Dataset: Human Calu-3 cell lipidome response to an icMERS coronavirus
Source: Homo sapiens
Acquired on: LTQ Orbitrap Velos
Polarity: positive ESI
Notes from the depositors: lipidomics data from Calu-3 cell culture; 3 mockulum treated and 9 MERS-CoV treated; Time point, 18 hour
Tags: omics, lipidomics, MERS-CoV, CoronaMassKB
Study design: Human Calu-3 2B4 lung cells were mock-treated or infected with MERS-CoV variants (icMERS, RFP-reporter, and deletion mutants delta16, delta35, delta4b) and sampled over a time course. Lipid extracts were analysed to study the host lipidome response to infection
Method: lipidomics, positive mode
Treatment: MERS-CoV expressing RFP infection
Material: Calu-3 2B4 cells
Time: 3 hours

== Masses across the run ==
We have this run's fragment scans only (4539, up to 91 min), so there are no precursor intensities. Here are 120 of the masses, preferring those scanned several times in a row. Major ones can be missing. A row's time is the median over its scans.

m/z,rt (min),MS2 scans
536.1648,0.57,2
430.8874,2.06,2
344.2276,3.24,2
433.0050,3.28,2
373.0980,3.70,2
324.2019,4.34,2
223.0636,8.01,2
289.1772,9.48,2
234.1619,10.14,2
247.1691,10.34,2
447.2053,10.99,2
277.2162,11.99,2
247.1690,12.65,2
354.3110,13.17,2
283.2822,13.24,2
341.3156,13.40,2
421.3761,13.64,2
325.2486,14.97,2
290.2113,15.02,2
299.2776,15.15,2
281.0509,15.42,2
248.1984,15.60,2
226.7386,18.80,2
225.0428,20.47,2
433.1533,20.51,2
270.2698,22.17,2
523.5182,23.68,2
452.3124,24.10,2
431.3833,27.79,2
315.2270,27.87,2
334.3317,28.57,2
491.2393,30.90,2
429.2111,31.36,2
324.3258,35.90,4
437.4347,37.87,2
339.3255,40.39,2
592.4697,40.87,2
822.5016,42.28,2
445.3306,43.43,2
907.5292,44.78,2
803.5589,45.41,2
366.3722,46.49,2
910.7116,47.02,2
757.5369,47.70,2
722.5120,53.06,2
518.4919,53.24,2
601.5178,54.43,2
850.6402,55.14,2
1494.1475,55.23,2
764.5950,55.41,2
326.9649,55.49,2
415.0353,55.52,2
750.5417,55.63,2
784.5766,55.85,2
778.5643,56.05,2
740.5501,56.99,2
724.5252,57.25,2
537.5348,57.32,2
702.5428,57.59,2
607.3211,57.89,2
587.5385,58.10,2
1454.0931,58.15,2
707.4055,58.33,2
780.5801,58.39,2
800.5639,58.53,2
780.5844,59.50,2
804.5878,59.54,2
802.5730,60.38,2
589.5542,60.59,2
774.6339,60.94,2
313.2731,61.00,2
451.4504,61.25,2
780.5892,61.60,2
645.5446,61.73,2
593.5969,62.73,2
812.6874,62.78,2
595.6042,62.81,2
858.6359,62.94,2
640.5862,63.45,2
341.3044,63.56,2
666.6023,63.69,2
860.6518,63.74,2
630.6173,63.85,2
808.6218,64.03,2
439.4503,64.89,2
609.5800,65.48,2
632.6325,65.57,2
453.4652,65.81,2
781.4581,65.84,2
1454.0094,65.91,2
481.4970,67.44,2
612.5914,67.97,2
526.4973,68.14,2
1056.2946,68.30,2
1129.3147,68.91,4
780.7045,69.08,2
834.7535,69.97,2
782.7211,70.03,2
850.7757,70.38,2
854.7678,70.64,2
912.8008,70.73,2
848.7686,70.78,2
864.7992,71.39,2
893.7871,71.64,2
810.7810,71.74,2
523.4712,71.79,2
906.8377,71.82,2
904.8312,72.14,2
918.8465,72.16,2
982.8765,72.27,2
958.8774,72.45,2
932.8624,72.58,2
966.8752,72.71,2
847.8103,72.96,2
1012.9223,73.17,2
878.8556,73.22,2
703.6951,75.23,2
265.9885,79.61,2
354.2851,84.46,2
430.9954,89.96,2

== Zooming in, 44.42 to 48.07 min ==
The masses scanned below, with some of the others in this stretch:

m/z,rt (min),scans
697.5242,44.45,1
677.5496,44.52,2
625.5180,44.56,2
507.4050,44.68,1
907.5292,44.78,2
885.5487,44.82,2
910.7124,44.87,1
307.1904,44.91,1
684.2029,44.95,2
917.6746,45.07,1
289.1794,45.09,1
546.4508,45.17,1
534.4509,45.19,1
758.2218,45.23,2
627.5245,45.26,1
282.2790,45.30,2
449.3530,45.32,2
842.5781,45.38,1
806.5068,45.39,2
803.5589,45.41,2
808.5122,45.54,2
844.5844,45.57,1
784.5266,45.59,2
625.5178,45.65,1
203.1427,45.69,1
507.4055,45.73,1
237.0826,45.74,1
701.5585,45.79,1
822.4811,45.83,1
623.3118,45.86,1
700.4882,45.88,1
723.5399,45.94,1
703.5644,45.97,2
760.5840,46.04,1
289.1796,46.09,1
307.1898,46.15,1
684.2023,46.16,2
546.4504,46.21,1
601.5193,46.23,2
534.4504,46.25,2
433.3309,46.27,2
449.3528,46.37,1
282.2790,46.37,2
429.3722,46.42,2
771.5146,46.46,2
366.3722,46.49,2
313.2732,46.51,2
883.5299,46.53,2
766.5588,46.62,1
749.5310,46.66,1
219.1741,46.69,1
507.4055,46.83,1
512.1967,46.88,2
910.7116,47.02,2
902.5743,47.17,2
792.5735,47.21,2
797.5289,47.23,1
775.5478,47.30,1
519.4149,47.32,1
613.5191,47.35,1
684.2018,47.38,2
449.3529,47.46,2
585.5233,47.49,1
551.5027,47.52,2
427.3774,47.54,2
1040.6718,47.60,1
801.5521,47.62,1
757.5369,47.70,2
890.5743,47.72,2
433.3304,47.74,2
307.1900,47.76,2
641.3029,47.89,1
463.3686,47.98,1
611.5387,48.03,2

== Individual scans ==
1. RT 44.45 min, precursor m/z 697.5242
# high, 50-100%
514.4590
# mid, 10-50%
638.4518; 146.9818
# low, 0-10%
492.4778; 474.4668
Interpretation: Lipid SM 32:1;O2 (C37H75N2O6P, [M+Na]+); chains and positions are not fixed. Confidence 0.97.
Annotated peaks: 146.9818 C2H5NaO4P+; 514.4590 C32H61NNaO2+; 638.4518 C34H66NNaO6P+ (C3H9N lost)

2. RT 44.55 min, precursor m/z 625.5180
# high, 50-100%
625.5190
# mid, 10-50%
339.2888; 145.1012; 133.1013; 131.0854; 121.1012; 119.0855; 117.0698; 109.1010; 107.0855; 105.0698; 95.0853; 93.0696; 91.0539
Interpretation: C41H69O4+; most likely C41H70O5 as [M+H-H2O]+. No structure assigned. Confidence 0.97. Class: Glycerolipids.
Annotated peaks: 91.0539 C7H7+; 93.0696 C7H9+; 95.0853 C7H11+; 105.0698 C8H9+; 107.0855 C8H11+; 109.1010 C8H13+; 117.0698 C9H9+; 119.0855 C9H11+; 121.1012 C9H13+; 131.0854 C10H11+; 133.1013 C10H13+; 145.1012 C11H13+; 339.2888 C21H39O3+; 625.5190 C41H69O4+ precursor

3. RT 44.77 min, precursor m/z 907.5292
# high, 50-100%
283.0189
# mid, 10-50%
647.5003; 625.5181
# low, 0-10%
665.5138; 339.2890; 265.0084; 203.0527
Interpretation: C47H81NaO13P+; most likely C47H81O13P as [M+Na]+. No structure assigned. Confidence 0.98. Class: Glycerophospholipids.
Annotated peaks: 265.0084 C6H11NaO8P+; 283.0189 C6H13NaO9P+; 339.2890 C21H39O3+

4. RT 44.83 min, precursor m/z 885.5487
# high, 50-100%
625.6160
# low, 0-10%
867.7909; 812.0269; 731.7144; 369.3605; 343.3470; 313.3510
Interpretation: Comes out with scan 3, and together they fit one molecule, C47H81O13P, as [M+Na]+ there and [M+H]+ here. That would make the ion C47H82O13P+.

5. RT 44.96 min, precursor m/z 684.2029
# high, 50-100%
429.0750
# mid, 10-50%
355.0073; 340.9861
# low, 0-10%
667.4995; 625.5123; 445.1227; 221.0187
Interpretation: Likely siloxane background ion. This scan alone may not settle the call. Confidence 0.93.

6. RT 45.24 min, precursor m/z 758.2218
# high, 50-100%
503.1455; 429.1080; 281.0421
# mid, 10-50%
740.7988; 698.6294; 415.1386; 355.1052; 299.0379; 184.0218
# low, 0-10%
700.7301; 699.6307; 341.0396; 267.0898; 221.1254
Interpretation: Likely siloxane background ion. This scan alone may not settle the call. Confidence 0.93.

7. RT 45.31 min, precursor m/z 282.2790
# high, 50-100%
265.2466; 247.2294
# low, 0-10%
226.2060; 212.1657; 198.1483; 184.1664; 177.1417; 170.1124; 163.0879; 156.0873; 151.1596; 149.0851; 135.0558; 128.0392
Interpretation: Composition C18H36NO+; not identified further. This scan alone may not settle the call. Some main peaks are unassigned, so the spectrum may be mixed.

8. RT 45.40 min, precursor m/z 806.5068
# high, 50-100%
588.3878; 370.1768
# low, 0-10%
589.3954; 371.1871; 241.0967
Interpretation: C48H69N3NaO6+; most likely C48H69N3O6 as [M+Na]+. No structure assigned. Confidence 0.75. Class: Benzene and substituted derivatives. This scan alone may not settle the call.
Annotated peaks: 241.0967 C14H13N2O2+; 588.3878 C35H53N2NaO4+•; 589.3954 C35H54N2NaO4+

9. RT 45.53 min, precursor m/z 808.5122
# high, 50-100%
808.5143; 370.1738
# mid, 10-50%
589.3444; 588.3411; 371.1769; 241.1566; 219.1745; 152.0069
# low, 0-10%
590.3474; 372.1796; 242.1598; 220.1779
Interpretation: Best ion formula, uncertain: C48H69N3NaO6+. What was isolated is the M+2 isotope of that ion. Confidence 0.55.

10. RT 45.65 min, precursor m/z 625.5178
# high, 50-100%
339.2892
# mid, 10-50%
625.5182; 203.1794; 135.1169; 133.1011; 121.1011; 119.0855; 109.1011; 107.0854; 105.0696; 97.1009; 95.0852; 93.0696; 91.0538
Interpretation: C41H69O4+; most likely C41H70O5 as [M+H-H2O]+. No structure assigned. Confidence 0.98. Class: Glycerolipids.
Annotated peaks: 91.0538 C7H7+; 93.0696 C7H9+; 95.0852 C7H11+; 97.1009 C7H13+; 105.0696 C8H9+; 107.0854 C8H11+; 109.1011 C8H13+; 119.0855 C9H11+; 121.1011 C9H13+; 133.1011 C10H13+; 135.1169 C10H15+; 203.1794 C15H23+; 339.2892 C21H39O3+; 625.5182 C41H69O4+ precursor

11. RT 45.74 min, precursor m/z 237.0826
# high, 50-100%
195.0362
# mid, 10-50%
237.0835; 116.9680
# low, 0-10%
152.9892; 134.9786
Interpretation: Likely inorganic or metal-containing ion. Confidence 0.93.

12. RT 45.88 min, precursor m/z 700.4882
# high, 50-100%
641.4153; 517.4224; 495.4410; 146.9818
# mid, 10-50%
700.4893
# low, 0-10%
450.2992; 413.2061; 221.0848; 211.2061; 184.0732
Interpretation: PC 28:0, C36H72NO8P, [M+Na]+ (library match). Sum composition; the individual chains are not resolved. (phosphatidylcholine).
Annotated peaks: 146.9818 C2H5NaO4P+; 211.2061 C14H27O+; 413.2061 C19H35NaO6P+; 450.2992 C22H45NO6P+; 495.4410 C31H59O4+; 517.4224 C31H58NaO4+; 641.4153 C33H63NaO8P+ (C3H9N lost); 700.4893 C36H72NNaO8P+ precursor

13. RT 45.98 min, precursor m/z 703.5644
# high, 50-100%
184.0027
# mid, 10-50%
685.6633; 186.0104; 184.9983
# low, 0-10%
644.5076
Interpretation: Best ion formula, uncertain: C39H78N2O6P+. What was isolated is the M+2 isotope of that ion.

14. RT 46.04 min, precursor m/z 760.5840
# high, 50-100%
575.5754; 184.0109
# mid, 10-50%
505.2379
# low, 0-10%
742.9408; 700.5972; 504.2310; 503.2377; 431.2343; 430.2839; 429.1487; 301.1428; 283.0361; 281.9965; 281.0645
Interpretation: Best ion formula, uncertain: C42H83NO8P+. Some main peaks are unassigned, so the spectrum may be mixed.

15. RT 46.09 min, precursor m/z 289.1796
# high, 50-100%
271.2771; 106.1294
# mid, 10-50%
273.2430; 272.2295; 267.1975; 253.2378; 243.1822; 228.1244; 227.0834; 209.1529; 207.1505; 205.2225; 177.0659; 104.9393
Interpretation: Best ion formula, uncertain: C18H25O3+. This scan alone may not settle the call. Some main peaks are unassigned, so the spectrum may be mixed.

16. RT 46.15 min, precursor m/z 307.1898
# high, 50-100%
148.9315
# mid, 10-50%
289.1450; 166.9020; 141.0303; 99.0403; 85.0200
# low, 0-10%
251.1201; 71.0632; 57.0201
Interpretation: Best ion formula, uncertain: C18H27O4+. This scan alone may not settle the call. Some main peaks are unassigned, so the spectrum may be mixed.

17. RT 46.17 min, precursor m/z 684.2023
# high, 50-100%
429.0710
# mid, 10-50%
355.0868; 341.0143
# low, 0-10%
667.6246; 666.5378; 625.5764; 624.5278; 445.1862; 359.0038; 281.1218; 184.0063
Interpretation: Likely siloxane background ion. This scan alone may not settle the call. Confidence 0.93.

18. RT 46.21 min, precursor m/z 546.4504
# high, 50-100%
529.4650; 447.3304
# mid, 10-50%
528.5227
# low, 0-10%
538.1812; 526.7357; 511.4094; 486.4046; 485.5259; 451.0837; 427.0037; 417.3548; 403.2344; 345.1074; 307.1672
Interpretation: Best ion formula, uncertain: C34H60NO4+. This scan alone may not settle the call.

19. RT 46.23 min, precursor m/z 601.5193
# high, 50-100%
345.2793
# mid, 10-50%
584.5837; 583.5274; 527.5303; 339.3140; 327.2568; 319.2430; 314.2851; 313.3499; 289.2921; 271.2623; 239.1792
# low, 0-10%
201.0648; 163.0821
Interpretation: Best ion formula, uncertain: C39H69O4+. Confidence 0.57.
Annotated peaks: 239.1792 C18H23+; 271.2623 C17H35O2+; 319.2430 C24H31+; 345.2793 C23H37O2+

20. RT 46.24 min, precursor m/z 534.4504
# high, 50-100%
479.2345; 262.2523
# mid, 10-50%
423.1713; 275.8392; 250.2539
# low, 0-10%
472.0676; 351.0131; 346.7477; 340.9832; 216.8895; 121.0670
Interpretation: Composition C33H60NO4+; not identified further. This scan alone may not settle the call. Some main peaks are unassigned, so the spectrum may be mixed.

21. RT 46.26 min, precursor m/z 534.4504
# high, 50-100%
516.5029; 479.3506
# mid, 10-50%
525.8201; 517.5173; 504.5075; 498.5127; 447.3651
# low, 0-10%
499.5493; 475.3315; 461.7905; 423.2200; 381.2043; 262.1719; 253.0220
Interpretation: Composition C33H60NO4+; not identified further. This scan alone may not settle the call. Some main peaks are unassigned, so the spectrum may be mixed.

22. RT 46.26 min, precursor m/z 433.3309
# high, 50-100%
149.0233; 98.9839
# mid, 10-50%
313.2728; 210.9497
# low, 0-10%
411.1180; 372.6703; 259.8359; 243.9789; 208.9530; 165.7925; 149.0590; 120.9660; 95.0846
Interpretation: Best ion formula, uncertain: C27H45O4+. Confidence 0.58.
Annotated peaks: 149.0233 C8H5O3+; 313.2728 C19H37O3+
Structure candidates for C27H44O4 [M+H]+, most likely first: 16% 2-O-decyl 1-O-nonyl benzene-1,2-dicarboxylate, CCCCCCCCCCOC(=O)c1ccccc1C(=O)OCCCCCCCCC; 84% none of these

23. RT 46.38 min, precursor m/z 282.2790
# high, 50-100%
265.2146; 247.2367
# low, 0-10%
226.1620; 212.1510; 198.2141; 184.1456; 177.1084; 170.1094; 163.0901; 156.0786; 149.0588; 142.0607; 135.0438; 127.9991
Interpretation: Best ion formula, uncertain: C18H36NO+. Some main peaks are unassigned, so the spectrum may be mixed.

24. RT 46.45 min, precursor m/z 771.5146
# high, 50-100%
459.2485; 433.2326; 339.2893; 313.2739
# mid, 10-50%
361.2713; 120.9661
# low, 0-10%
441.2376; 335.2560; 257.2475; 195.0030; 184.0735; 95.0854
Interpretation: Best ion formula, uncertain: C40H77NaO10P+.
Annotated peaks: 195.0030 C3H9NaO6P+; 313.2739 C19H37O3+; 335.2560 C19H36NaO3+; 339.2893 C21H39O3+; 361.2713 C21H38NaO3+; 433.2326 C19H39NaO7P+; 459.2485 C21H41NaO7P+

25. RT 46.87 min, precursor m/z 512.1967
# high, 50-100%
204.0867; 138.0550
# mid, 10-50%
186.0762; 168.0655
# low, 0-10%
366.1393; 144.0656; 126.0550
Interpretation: Tentatively globo-H, CC(=O)NC1C(O)OC(CO)C(O)C1OC1OC(CO)C(O)C(O)C1OC1OC(C)C(O)C(O)C1O or a related isomer (C20H35NO15, [M+H-H2O]+). Confidence 0.52. Class: Organooxygen compounds.
Annotated peaks: 126.0550 C6H8NO2+; 138.0550 C7H8NO2+; 144.0656 C6H10NO3+; 168.0655 C8H10NO3+; 186.0762 C8H12NO4+; 204.0867 C8H14NO5+; 366.1393 C14H24NO10+
Structure candidates for C20H35NO15 [M+H-H2O]+, most likely first: 31% globo-H, CC(=O)NC1C(O)OC(CO)C(O)C1OC1OC(CO)C(O)C(O)C1OC1OC(C)C(O)C(O)C1O; 8% Glycan Le-X Trisaccharide, CC(=O)NC1C(O)OC(CO)C(OC2OC(CO)C(O)C(O)C2O)C1OC1OC(C)C(O)C(O)C1O; 6% Glycan Le-A Trisaccharide, CC(=O)NC1C(O)OC(CO)C(OC2OC(C)C(O)C(O)C2O)C1OC1OC(CO)C(O)C(O)C1O; 55% none of these

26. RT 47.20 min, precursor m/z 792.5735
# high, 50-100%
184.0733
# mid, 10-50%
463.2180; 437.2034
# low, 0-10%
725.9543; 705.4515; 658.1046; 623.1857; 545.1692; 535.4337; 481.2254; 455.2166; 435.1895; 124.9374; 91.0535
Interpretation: C42H83NO10P+; most likely C42H82NO10P as [M+H]+. No structure assigned. Confidence 0.74. Class: Glycerophospholipids.
Annotated peaks: 91.0535 C7H7+; 184.0733 C5H15NO4P+; 535.4337 C33H59O5+

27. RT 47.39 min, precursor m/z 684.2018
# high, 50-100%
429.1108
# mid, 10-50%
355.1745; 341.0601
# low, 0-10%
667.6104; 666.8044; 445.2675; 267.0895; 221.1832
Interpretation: Likely siloxane background ion. This scan alone may not settle the call. Confidence 0.93.

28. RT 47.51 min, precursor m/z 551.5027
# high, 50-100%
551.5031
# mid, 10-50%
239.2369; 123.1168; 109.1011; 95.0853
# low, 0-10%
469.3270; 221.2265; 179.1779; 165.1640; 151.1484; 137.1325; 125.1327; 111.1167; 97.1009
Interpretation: Composition C35H67O4+; not identified further. Confidence 1.00. Class: Glycerolipids.
Annotated peaks: 95.0853 C7H11+; 97.1009 C7H13+; 109.1011 C8H13+; 111.1167 C8H15+; 123.1168 C9H15+; 125.1327 C9H17+; 137.1325 C10H17+; 151.1484 C11H19+; 165.1640 C12H21+; 221.2265 C16H29+; 239.2369 C16H31O+; 551.5031 C35H67O4+ precursor

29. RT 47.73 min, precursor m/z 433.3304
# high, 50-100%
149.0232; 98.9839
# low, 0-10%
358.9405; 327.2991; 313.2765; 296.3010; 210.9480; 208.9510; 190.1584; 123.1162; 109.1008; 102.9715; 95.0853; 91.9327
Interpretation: Best ion formula, uncertain: C27H45O4+.

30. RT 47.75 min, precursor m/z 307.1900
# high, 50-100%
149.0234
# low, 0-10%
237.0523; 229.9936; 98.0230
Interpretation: C18H27O4+; most likely C18H26O4 as [M+H]+. No structure assigned. Confidence 0.77. Class: Benzene and substituted derivatives.
Annotated peaks: 149.0234 C8H5O3+

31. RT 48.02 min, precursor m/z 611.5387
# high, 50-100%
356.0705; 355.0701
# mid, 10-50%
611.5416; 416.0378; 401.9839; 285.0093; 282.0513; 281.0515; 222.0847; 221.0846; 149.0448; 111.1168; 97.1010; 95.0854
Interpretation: By mass alone: 111.1168 C8H15+, 97.1010 C7H13+, 95.0854 C7H11+.

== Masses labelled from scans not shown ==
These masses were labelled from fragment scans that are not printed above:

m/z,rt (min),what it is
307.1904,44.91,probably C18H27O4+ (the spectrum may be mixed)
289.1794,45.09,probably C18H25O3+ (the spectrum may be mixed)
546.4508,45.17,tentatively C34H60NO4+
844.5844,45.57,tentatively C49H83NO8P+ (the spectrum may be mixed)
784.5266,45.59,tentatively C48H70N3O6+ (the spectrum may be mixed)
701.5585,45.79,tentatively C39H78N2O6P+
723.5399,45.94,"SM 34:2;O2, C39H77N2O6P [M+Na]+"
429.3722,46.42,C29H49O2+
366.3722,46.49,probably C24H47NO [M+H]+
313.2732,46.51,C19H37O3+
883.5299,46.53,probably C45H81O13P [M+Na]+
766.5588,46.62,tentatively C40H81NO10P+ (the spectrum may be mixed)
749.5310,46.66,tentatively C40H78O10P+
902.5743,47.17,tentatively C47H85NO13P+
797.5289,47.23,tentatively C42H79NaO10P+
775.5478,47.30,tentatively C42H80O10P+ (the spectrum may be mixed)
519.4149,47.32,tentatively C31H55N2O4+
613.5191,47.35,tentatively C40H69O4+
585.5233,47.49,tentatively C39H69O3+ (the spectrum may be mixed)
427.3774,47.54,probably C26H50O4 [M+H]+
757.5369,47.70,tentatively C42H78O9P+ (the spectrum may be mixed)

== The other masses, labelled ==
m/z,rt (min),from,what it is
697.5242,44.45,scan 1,"SM 32:1;O2, C37H75N2O6P [M+Na]+"
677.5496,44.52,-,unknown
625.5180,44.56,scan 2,probably C41H70O5 [M+H-H2O]+
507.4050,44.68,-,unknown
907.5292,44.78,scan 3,probably C47H81O13P [M+Na]+
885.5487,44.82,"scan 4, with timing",probably [M+H]+ of the molecule that gives 907.5292 (C47H81O13P)
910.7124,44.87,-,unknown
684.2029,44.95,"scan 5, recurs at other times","probably a siloxane background ion (perhaps background, or a peak's tail)"
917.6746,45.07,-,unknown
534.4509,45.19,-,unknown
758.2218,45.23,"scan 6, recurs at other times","probably a siloxane background ion (perhaps background, or a peak's tail)"
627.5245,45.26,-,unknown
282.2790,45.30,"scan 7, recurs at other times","probably C18H36NO+ (the spectrum may be mixed) (perhaps background, or a peak's tail)"
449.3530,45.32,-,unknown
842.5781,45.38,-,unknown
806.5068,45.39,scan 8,probably C48H69N3O6 [M+Na]+
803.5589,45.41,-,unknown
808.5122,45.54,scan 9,perhaps an isotope peak of C48H69N3NaO6+
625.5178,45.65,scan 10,probably C41H70O5 [M+H-H2O]+
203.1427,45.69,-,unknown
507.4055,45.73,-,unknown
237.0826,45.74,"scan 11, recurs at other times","probably an inorganic or metal-containing ion (perhaps background, or a peak's tail)"
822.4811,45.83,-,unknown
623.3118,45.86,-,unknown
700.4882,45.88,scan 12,"putatively PC 28:0, C36H72NO8P [M+Na]+"
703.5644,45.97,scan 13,perhaps an isotope peak of C39H78N2O6P+
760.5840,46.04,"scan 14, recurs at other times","tentatively C42H83NO8P+ (the spectrum may be mixed) (perhaps background, or a peak's tail)"
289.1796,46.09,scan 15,tentatively C18H25O3+ (the spectrum may be mixed)
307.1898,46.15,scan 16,tentatively C18H27O4+ (the spectrum may be mixed)
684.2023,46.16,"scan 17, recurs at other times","probably a siloxane background ion (perhaps background, or a peak's tail)"
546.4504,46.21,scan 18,tentatively C34H60NO4+
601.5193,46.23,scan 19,tentatively C39H69O4+
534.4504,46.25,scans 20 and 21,probably C33H60NO4+ (the spectrum may be mixed)
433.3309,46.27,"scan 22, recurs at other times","tentatively C27H45O4+ (perhaps background, or a peak's tail)"
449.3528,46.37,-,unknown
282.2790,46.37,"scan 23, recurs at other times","tentatively C18H36NO+ (the spectrum may be mixed) (perhaps background, or a peak's tail)"
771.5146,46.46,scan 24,tentatively C40H77NaO10P+
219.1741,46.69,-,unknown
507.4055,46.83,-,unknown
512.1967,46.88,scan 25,"tentatively globo-H or an isomer, C20H35NO15 [M+H-H2O]+"
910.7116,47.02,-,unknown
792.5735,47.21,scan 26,probably C42H82NO10P [M+H]+
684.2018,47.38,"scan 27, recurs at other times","probably a siloxane background ion (perhaps background, or a peak's tail)"
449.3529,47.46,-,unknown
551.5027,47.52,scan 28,C35H67O4+
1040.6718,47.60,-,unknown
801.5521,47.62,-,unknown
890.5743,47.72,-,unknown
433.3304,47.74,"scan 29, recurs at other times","tentatively C27H45O4+ (perhaps background, or a peak's tail)"
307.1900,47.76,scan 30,probably C18H26O4 [M+H]+
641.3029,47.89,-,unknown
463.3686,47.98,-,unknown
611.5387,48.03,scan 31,unknown

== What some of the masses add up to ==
- At 44.78 min, 2 masses probably come from one molecule, C47H81O13P: 907.5292 [M+Na]+ and 885.5487 [M+H]+.